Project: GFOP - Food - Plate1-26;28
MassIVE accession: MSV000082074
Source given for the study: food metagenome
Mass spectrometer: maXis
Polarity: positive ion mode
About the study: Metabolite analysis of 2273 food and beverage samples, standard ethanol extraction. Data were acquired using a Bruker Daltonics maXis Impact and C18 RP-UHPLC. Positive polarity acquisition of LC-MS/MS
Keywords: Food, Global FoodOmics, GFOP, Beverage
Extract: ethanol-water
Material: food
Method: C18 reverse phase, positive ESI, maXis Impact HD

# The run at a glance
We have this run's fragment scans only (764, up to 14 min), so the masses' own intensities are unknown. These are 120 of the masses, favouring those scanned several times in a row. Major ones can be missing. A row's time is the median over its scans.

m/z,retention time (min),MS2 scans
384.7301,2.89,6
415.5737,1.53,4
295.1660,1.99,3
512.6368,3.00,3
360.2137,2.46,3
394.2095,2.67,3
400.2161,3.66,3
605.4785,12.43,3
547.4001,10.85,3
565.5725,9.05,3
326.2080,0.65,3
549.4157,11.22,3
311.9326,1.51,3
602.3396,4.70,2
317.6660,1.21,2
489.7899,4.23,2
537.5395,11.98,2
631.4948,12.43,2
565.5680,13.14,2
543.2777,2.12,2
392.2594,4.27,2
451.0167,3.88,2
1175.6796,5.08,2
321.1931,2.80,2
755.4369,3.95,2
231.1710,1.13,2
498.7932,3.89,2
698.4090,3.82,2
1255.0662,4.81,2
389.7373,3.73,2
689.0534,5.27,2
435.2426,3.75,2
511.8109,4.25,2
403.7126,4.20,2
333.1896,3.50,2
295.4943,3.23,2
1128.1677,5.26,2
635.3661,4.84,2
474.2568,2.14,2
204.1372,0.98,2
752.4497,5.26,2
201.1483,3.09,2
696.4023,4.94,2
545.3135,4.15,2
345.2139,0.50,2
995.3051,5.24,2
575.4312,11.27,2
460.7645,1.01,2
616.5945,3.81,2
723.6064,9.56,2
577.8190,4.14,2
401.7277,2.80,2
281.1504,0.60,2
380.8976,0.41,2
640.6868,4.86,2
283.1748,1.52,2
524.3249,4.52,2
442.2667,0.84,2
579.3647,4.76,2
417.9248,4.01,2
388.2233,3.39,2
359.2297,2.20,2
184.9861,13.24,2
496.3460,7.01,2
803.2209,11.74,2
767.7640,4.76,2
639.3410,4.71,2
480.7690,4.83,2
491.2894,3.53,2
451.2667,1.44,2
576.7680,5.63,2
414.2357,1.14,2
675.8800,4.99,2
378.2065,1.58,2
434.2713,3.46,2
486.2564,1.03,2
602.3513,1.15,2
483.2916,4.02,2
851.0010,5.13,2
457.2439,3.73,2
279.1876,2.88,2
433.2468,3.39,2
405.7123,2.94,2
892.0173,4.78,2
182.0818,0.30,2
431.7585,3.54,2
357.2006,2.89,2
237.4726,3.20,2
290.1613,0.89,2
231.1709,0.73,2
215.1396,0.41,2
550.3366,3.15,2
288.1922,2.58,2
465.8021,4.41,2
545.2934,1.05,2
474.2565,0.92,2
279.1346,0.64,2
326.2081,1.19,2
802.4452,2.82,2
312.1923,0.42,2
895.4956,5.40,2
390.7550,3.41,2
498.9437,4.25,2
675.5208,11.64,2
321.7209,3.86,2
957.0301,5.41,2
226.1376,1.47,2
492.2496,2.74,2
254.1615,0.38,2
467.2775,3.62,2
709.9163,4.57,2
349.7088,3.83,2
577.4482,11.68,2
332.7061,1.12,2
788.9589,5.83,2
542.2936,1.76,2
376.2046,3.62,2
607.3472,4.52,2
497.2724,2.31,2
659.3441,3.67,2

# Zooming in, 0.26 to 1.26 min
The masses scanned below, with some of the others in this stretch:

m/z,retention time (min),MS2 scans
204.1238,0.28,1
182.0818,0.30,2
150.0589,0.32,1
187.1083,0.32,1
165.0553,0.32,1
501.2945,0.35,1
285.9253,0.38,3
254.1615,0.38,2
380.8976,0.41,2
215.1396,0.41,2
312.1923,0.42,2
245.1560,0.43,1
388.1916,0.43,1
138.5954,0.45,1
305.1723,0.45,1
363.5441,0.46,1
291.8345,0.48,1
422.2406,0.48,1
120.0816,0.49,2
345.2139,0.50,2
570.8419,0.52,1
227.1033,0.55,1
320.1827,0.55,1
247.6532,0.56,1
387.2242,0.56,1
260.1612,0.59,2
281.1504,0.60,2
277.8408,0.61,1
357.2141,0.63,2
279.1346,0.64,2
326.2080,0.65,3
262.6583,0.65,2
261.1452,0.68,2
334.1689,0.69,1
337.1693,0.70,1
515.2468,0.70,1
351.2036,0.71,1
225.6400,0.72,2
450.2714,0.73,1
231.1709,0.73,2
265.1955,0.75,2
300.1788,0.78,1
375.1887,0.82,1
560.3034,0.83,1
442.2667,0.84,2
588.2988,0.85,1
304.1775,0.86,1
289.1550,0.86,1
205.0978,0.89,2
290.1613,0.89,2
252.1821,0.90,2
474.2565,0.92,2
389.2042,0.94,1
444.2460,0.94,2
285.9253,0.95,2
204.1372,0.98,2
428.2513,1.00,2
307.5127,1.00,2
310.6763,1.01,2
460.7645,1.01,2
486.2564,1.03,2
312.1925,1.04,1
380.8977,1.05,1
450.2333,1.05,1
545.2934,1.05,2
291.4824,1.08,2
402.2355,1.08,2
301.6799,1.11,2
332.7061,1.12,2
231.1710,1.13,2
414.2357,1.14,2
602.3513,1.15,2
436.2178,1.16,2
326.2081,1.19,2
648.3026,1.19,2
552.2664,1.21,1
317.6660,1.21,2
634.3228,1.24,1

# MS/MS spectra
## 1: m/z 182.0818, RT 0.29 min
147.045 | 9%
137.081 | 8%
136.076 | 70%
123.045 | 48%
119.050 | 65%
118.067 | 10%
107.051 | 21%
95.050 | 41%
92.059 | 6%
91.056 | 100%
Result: Neutral formula C9H11NO3 ([M+H]+); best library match Tyrosine, SMILES NC(Cc1ccc(O)cc1)C(=O)O.
Annotated peaks: 147.045 C9H7O2+ (loss of H2O + NH3); 136.076 C8H10NO+ tyrosine immonium; 123.045 C7H7O2+ (loss of C2H5NO); 119.050 C8H7O+ (loss of CH5NO2); 95.050 C6H7O+ (loss of C3H5NO2)

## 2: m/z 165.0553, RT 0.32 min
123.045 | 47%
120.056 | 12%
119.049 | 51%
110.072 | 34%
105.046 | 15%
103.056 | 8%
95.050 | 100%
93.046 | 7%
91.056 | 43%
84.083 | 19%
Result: Appears at about the same time as scan 1, and the two masses fit one molecule, C9H11NO3, as [M+H]+ there and [M+H-NH3]+ here. From this scan alone: Precursor loses C2H2O to 123.045, C2H2O3 to 91.056. Small ions: 123.045 C7H7O2+, 95.050 C6H7O+.

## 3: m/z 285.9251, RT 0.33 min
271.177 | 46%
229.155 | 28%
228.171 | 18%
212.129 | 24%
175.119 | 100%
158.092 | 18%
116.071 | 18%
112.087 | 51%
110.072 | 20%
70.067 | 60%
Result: No annotation.

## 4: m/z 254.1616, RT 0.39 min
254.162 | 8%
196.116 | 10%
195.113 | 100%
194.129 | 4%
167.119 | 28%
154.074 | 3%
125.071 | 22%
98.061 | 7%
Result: [M+H]+ of C11H19N5O2; a weak lead is Verpacamide A, NC(N)=NCCCC1NC(=O)C2CCCN2C1=O or something close to it. Likely class: Carboxylic acids and derivatives.
Annotated peaks: 254.162 C11H20N5O2+ precursor; 195.113 C10H15N2O2+ (loss of CH5N3); 194.129 C10H16N3O+ (loss of CH4N2O); 167.119 C9H15N2O+ (loss of C2H5N3O); 125.071 C6H9N2O+; 98.061 C5H8NO+

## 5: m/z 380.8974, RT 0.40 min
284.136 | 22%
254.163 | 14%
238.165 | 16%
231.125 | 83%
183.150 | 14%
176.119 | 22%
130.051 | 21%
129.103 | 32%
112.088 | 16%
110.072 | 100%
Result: Small ions: 130.051 C5H8NO3+.

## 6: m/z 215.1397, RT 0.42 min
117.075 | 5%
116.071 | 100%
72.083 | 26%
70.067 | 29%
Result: Ion C10H19N2O3+, likely [M+H]+ of C10H18N2O3; structure open. Likely class: Carboxylic acids and derivatives. This scan alone may not settle the call.
Annotated peaks: 116.071 C5H10NO2+ (loss of C5H9NO)

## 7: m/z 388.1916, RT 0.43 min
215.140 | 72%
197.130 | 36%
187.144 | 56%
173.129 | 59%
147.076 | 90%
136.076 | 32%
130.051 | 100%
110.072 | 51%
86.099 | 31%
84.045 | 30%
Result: Small ions: 147.076 C5H11N2O3+, 130.051 C5H8NO3+, 84.045 C4H6NO+. Possible markers: 84.045 (glutamate or glutamine fragment).

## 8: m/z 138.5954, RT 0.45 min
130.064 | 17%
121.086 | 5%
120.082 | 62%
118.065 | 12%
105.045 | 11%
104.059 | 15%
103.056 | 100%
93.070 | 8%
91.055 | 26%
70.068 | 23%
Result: Unknown.

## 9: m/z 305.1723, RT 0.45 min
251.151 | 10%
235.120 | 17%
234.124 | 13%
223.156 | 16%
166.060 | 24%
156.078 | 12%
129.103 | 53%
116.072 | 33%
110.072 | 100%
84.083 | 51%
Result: Small ions: 116.072 C5H10NO2+.

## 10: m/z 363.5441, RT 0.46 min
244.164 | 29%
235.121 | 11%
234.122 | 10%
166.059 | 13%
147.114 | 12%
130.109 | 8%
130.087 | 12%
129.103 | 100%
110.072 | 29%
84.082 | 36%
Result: Small ions: 130.087 C6H12NO2+, 84.082 C5H10N+. Possible markers: 84.082 (lysine or pipecolate immonium).

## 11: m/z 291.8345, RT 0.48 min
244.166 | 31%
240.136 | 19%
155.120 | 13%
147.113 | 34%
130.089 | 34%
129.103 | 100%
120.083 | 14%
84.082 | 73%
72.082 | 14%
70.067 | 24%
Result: Small ions: 84.082 C5H10N+. Possible markers: 84.082 (lysine or pipecolate immonium).

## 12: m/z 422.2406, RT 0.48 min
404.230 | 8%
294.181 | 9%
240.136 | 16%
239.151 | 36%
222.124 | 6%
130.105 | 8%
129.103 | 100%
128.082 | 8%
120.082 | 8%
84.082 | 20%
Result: [M+H]+ of C20H31N5O5; a weak lead is Gln-Lys-Phe, NCCCCC(NC(=O)C(N)CCC(N)=O)C(=O)NC(Cc1ccccc1)C(=O)O or something close to it.
Annotated peaks: 404.230 C20H30N5O4+ (loss of H2O); 294.181 C15H24N3O3+; 240.136 C11H18N3O3+; 239.151 C11H19N4O2+; 222.124 C11H16N3O2+; 128.082 C5H10N3O+; 120.082 C8H10N+; 84.082 C5H10N+

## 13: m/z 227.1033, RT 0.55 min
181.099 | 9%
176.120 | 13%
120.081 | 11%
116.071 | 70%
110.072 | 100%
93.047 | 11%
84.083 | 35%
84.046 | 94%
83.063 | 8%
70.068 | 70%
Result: The ion is C10H15N2O4+. This scan alone may not settle the call. Some main peaks are unassigned, so the spectrum may be mixed.

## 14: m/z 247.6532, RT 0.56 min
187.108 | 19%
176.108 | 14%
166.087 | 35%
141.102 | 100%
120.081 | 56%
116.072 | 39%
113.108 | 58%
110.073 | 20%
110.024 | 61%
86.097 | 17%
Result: No confident match or formula.

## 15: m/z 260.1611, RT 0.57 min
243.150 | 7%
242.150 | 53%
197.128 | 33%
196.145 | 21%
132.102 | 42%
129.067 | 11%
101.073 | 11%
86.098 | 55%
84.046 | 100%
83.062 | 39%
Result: The ion is C11H22N3O4+. Likely class: Carboxylic acids and derivatives.
Annotated peaks: 242.150 C11H20N3O3+ (loss of H2O); 197.128 C10H17N2O2+ (loss of CH5NO2); 196.145 C10H18N3O+ (loss of CH2O2 + H2O); 132.102 C6H14NO2+; 129.067 C5H9N2O2+; 86.098 C5H12N+

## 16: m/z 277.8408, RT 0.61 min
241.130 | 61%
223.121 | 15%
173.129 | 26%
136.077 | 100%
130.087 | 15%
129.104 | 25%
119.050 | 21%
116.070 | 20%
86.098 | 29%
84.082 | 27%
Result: No annotation.

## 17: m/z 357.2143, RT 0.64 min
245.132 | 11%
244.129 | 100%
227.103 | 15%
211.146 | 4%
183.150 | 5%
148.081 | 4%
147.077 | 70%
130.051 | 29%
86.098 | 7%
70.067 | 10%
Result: [M+H]+ of C16H28N4O5; a weak lead is Ile-Pro-Gln, CCC(C)C(N)C(=O)N1CCCC1C(=O)NC(CCC(N)=O)C(=O)O or something close to it.
Possible structures for C16H28N4O5 [M+H]+ (probability): Ile-Pro-Gln, CCC(C)C(N)C(=O)N1CCCC1C(=O)NC(CCC(N)=O)C(=O)O, p=0.38; Leu-Pro-Gln, CC(C)CC(N)C(=O)N1CCCC1C(=O)NC(CCC(N)=O)C(=O)O, p=0.20; not listed, p=0.42
Annotated peaks: 244.129 C10H18N3O4+; 227.103 C10H15N2O4+; 183.150 C10H19N2O+; 147.077 C5H11N2O3+; 130.051 C5H8NO3+

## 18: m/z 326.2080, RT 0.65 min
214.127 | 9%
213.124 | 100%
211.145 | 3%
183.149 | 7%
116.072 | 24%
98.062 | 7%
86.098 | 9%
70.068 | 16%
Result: [M+H]+ of C16H27N3O4; a weak lead is Ile-Pro-Pro, CCC(C)C(N)C(=O)N1CCCC1C(=O)N1CCCC1C(=O)O or something close to it. Likely class: Polypeptides.
Possible structures for C16H27N3O4 [M+H]+ (probability): Ile-Pro-Pro, CCC(C)C(N)C(=O)N1CCCC1C(=O)N1CCCC1C(=O)O, p=0.34; Leu-Pro-Pro, CC(C)CC(N)C(=O)N1CCCC1C(=O)N1CCCC1C(=O)O, p=0.30; not listed, p=0.36
Annotated peaks: 213.124 C10H17N2O3+; 183.149 C10H19N2O+; 116.072 C5H10NO2+

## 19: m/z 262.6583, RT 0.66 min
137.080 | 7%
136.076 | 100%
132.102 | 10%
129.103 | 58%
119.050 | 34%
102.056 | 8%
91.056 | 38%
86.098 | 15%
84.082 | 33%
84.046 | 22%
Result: Unassigned.

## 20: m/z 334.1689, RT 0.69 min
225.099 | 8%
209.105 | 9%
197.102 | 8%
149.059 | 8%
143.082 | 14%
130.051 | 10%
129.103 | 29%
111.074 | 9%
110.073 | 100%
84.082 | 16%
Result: Small ions: 130.051 C5H8NO3+, 84.082 C5H10N+. Possible markers: 84.082 (lysine or pipecolate immonium).

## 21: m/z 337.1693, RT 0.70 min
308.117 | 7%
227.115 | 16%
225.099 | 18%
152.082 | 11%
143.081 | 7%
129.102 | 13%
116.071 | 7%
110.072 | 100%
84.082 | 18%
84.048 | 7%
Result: Small ions: 116.071 C5H10NO2+, 84.082 C5H10N+. Possible markers: 84.082 (lysine or pipecolate immonium).

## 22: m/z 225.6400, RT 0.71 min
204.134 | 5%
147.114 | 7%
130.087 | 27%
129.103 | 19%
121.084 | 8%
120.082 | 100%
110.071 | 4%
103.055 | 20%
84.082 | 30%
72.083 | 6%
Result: Unassigned.

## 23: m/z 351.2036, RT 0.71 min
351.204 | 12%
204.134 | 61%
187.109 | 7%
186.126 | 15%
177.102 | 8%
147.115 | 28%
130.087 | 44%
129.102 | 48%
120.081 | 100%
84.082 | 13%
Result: Likely phenylalanylglycyllysine, NCCCCC(NC(=O)CNC(=O)C(N)Cc1ccccc1)C(=O)O or a close isomer (C17H26N4O4, [M+H]+). Likely class: Polypeptides.
Annotated peaks: 351.204 C17H27N4O4+ precursor; 204.134 C8H18N3O3+; 187.109 C8H15N2O3+; 177.102 C10H13N2O+; 130.087 C6H12NO2+; 120.081 C8H10N+; 84.082 C5H10N+

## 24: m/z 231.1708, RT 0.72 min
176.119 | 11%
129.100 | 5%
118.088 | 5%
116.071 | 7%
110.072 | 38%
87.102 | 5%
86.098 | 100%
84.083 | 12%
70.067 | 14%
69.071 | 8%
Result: [M+H]+ of C11H22N2O3; a weak lead is ValylIsoleucine, CCC(C)C(NC(=O)C(N)C(C)C)C(=O)O or something close to it. Likely class: Carboxylic acids and derivatives. This scan alone may not settle the call.
Annotated peaks: 118.088 C5H12NO2+; 116.071 C5H10NO2+; 86.098 C5H12N+

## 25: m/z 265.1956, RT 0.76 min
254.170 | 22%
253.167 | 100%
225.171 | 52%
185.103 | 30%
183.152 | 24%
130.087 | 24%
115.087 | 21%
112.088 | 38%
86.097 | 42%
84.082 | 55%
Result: Small ions: 86.097 C5H12N+. Possible markers: 86.097 (leucine or isoleucine immonium).

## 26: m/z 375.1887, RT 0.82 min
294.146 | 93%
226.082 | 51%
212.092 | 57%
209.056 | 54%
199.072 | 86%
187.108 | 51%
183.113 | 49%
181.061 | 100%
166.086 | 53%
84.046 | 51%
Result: [M+H]+ of C15H26N4O7; a weak lead is Glu-Asn-Leu, CC(C)CC(NC(=O)C(CC(N)=O)NC(=O)C(N)CCC(=O)O)C(=O)O or something close to it.
Possible structures for C15H26N4O7 [M+H]+ (probability): Glu-Asn-Leu, CC(C)CC(NC(=O)C(CC(N)=O)NC(=O)C(N)CCC(=O)O)C(=O)O, p=0.21; Glu-Asn-Ile, CCC(C)C(NC(=O)C(CC(N)=O)NC(=O)C(N)CCC(=O)O)C(=O)O, p=0.07; not listed, p=0.72
Annotated peaks: 294.146 C14H20N3O4+; 226.082 C9H12N3O4+; 212.092 C10H14NO4+; 199.072 C8H11N2O4+; 187.108 C8H15N2O3+; 183.113 C9H15N2O2+; 181.061 C8H9N2O3+; 166.086 C9H12NO2+

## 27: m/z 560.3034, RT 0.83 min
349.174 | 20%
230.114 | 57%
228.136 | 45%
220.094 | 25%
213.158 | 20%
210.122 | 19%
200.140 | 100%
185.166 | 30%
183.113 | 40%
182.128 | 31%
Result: No confident match or formula.

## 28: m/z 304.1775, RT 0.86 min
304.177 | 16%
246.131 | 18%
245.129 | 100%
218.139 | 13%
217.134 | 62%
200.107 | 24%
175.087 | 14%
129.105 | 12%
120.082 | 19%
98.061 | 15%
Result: Likely N=C(N)NCCCC1NC(=O)C(Cc2ccccc2)NC1=O or a close isomer (C15H21N5O2, [M+H]+). Likely class: Carboxylic acids and derivatives.
Annotated peaks: 304.177 C15H22N5O2+ precursor; 245.129 C14H17N2O2+ (loss of CH5N3); 217.134 C13H17N2O+ (loss of C2H5N3O); 200.107 C13H14NO+; 175.087 C10H11N2O+; 98.061 C5H8NO+

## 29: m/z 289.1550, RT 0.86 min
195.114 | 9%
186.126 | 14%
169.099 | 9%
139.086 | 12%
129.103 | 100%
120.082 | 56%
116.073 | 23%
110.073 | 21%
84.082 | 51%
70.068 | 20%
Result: Candidate ion formulas, none certain: C16H21N2O3+ 0.70. If right, neutral C16H20N2O3, [M+H]+. If C16H21N2O3+: fragments: 195.114 C10H15N2O2+, 169.099 C8H13N2O2+, 139.086 C7H11N2O+, 120.082 C8H10N+, 84.082 C5H10N+.

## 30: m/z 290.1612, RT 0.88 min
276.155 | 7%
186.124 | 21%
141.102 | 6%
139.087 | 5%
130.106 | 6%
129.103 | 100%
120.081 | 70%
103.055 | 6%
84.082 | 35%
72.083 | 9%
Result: Small ions: 84.082 C5H10N+. Possible markers: 84.082 (lysine or pipecolate immonium).

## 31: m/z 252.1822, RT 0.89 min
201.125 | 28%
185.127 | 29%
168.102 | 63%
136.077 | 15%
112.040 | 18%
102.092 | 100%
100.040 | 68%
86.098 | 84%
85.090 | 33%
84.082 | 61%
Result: Tentative composition C12H22N5O+. Another ion of the same compound would help confirm this.
Annotated peaks: 168.102 C7H12N4O+•; 136.077 C8H10NO+; 102.092 C5H12NO+; 86.098 C5H12N+; 84.082 C5H10N+

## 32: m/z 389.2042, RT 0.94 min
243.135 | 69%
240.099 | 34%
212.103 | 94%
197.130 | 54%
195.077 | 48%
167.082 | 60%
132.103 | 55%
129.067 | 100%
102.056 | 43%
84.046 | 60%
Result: [M+H]+ of C16H28N4O7; a weak lead is Glu-Gln-Leu, CC(C)CC(NC(=O)C(CCC(N)=O)NC(=O)C(N)CCC(=O)O)C(=O)O or something close to it. Likely class: Carboxylic acids and derivatives.
Possible structures for C16H28N4O7 [M+H]+ (probability): Glu-Gln-Leu, CC(C)CC(NC(=O)C(CCC(N)=O)NC(=O)C(N)CCC(=O)O)C(=O)O, p=0.24; Glu-Gln-Ile, CCC(C)C(NC(=O)C(CCC(N)=O)NC(=O)C(N)CCC(=O)O)C(=O)O, p=0.06; Gln-Glu-Leu, CC(C)CC(NC(=O)C(CCC(=O)O)NC(=O)C(N)CCC(N)=O)C(=O)O, p=0.03; not listed, p=0.67
Annotated peaks: 243.135 C11H19N2O4+; 240.099 C10H14N3O4+; 212.103 C9H14N3O3+; 197.130 C10H17N2O2+; 195.077 C9H11N2O3+; 167.082 C8H11N2O2+; 132.103 C6H14NO2+; 129.067 C5H9N2O2+; 102.056 C4H8NO2+

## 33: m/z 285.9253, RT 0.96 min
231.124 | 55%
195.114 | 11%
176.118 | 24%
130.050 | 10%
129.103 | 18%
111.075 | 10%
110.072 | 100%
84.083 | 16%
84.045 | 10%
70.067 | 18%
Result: Small ions: 84.045 C4H6NO+.

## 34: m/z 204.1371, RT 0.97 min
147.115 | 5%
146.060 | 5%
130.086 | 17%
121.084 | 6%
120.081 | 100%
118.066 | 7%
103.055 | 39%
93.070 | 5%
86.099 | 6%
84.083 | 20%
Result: Small ions: 120.081 C8H10N+, 118.066 C8H8N+. Possible markers: 120.081 (phenylalanine immonium). Candidate ion formulas, none certain: C13H18NO+ 0.47.

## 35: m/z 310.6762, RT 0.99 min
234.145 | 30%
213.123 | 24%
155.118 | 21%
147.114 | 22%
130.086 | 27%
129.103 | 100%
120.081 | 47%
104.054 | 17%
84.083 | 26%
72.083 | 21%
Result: Unknown.

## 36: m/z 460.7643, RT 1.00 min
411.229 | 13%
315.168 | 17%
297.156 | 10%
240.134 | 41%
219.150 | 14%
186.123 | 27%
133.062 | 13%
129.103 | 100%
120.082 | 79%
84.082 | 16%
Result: Small ions: 120.082 C8H10N+, 84.082 C5H10N+. Possible markers: 120.082 (phenylalanine immonium), 84.082 (lysine or pipecolate immonium).

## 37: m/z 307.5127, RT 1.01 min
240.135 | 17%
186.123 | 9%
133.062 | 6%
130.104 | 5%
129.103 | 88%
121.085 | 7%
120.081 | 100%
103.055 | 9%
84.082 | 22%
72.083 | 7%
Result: Small ions: 103.055 C8H7+.

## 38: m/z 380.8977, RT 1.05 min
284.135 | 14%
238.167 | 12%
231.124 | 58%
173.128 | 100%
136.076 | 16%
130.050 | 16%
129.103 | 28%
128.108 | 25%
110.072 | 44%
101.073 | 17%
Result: Small ions: 130.050 C5H8NO3+, 128.108 C7H14NO+.

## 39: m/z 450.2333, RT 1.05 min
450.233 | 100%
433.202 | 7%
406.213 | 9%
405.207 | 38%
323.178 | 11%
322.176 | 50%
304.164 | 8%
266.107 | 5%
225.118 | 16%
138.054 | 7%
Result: Ion C19H33N5NaO6+, likely [M+Na]+ of C19H33N5O6; structure open.

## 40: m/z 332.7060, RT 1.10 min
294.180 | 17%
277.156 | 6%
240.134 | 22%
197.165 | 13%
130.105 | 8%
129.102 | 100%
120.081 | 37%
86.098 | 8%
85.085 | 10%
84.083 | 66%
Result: Small ions: 120.081 C8H10N+. Possible markers: 120.081 (phenylalanine immonium).

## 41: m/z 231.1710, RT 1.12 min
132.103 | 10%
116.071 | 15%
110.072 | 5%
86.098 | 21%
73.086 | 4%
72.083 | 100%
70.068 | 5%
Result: The ion is C11H23N2O3+. This scan alone may not settle the call. Some main peaks are unassigned, so the spectrum may be mixed.

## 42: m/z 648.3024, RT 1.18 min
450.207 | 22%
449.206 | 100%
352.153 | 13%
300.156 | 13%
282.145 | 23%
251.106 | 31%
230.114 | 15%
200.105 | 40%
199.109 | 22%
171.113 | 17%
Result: Ion C26H46N7O10S+, likely [M+H]+ of C26H45N7O10S; structure open.
Possible structures for C26H45N7O10S [M+H]+ (probability): CSCCC(NC(=O)C(NC(=O)C(NC(=O)C1CCCN1C(=O)C(CCC(N)=O)NC(=O)C(C)N)C(C)O)C(C)O)C(=O)O (in silico), p=0.12; not listed, p=0.88
Annotated peaks: 230.114 C9H16N3O4+; 200.105 C8H14N3O3+; 199.109 C9H15N2O3+; 171.113 C8H15N2O2+

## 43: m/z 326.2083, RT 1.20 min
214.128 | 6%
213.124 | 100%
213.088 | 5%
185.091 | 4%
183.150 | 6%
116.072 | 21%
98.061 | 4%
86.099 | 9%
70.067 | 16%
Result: [M+H]+ of C16H27N3O4; a weak lead is Ile-Pro-Pro, CCC(C)C(N)C(=O)N1CCCC1C(=O)N1CCCC1C(=O)O or something close to it.
Possible structures for C16H27N3O4 [M+H]+ (probability): Ile-Pro-Pro, CCC(C)C(N)C(=O)N1CCCC1C(=O)N1CCCC1C(=O)O, p=0.34; Leu-Pro-Pro, CC(C)CC(N)C(=O)N1CCCC1C(=O)N1CCCC1C(=O)O, p=0.30; not listed, p=0.36
Annotated peaks: 213.124 C10H17N2O3+; 213.088 C9H13N2O4+; 183.150 C10H19N2O+; 116.072 C5H10NO2+; 98.061 C5H8NO+

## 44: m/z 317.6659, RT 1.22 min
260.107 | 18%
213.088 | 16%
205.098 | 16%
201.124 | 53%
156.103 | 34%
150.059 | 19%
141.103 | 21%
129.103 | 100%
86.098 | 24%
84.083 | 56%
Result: Unassigned.

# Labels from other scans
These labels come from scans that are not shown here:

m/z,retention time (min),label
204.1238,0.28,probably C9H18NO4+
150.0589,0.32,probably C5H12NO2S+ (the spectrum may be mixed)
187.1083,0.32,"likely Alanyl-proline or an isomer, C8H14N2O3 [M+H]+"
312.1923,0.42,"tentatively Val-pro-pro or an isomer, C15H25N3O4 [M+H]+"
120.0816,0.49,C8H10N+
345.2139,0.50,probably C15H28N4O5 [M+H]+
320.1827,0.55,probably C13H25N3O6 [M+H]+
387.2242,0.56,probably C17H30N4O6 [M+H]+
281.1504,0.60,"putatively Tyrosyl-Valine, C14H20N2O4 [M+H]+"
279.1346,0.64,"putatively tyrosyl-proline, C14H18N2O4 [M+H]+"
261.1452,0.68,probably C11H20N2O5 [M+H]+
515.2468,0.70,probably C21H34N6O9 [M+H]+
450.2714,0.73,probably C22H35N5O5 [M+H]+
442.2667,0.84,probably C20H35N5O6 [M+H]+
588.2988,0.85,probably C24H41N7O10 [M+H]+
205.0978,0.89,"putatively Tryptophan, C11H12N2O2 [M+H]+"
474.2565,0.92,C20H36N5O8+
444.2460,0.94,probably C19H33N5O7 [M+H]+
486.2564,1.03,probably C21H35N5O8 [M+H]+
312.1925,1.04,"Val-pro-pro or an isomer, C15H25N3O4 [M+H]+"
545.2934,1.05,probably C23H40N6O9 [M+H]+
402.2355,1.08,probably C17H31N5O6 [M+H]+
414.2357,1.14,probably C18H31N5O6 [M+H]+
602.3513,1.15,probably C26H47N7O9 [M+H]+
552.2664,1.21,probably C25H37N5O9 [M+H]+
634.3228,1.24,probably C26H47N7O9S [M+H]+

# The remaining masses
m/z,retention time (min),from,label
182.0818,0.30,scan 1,"putatively Tyrosine, C9H11NO3 [M+H]+"
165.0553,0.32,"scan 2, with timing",probably [M+H-NH3]+ of the molecule that gives 182.0818 (putatively Tyrosine)
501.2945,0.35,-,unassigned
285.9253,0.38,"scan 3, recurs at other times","unassigned (perhaps background, or a peak's tail)"
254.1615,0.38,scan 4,"tentatively Verpacamide A or an isomer, C11H19N5O2 [M+H]+"
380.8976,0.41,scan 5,unassigned
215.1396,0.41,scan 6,probably C10H18N2O3 [M+H]+
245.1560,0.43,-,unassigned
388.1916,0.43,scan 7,unassigned
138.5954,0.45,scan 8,unassigned
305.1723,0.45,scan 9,unassigned
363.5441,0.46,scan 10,unassigned
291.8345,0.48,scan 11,unassigned
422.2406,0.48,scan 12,"tentatively Gln-Lys-Phe or an isomer, C20H31N5O5 [M+H]+"
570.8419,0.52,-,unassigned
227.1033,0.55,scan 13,probably C10H15N2O4+ (the spectrum may be mixed)
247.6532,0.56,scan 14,unassigned
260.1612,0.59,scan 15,C11H22N3O4+
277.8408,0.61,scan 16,unassigned
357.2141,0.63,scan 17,"tentatively Ile-Pro-Gln or an isomer, C16H28N4O5 [M+H]+"
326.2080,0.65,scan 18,"tentatively Ile-Pro-Pro or an isomer, C16H27N3O4 [M+H]+"
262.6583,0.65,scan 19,unassigned
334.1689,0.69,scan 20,unassigned
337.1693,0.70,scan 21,unassigned
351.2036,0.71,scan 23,"likely phenylalanylglycyllysine or an isomer, C17H26N4O4 [M+H]+"
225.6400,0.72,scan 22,unassigned
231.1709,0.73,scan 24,"tentatively ValylIsoleucine or an isomer, C11H22N2O3 [M+H]+"
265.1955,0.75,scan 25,unassigned
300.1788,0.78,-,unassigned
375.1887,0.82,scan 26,"tentatively Glu-Asn-Leu or an isomer, C15H26N4O7 [M+H]+"
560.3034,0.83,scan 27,unassigned
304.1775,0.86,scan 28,"likely N=C(N)NCCCC1NC(=O)C(Cc2ccccc2)NC1=O or an isomer, C15H21N5O2 [M+H]+"
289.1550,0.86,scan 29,unassigned
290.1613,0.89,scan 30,unassigned
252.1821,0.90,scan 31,tentatively C12H22N5O+
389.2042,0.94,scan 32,"tentatively Glu-Gln-Leu or an isomer, C16H28N4O7 [M+H]+"
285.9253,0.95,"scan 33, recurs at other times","unassigned (perhaps background, or a peak's tail)"
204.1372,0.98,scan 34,unassigned
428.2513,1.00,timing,probably [M+H]+ of the molecule that gives 450.2333 (C19H33N5O6)
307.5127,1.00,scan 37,unassigned
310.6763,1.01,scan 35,unassigned
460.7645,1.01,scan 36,unassigned
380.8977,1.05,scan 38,unassigned
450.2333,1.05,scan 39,probably C19H33N5O6 [M+Na]+
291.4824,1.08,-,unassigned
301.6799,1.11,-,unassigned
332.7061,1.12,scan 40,unassigned
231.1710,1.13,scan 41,probably C11H23N2O3+ (the spectrum may be mixed)
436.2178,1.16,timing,probably [M+Na]+ of the molecule that gives 414.2357 (C18H31N5O6)
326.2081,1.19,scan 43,"tentatively Ile-Pro-Pro or an isomer, C16H27N3O4 [M+H]+"
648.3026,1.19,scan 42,probably C26H45N7O10S [M+H]+
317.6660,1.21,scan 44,unassigned

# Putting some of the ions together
- At 0.30 min, 2 masses probably come from one molecule, putatively Tyrosine (C9H11NO3): 182.0818 [M+H]+ and 165.0553 [M+H-NH3]+.
- At 1.05 min, 2 masses probably come from one molecule, C19H33N5O6: 450.2333 [M+Na]+ and 428.2513 [M+H]+.
- At 1.14 min, 2 masses probably come from one molecule, C18H31N5O6: 414.2357 [M+H]+ and 436.2178 [M+Na]+.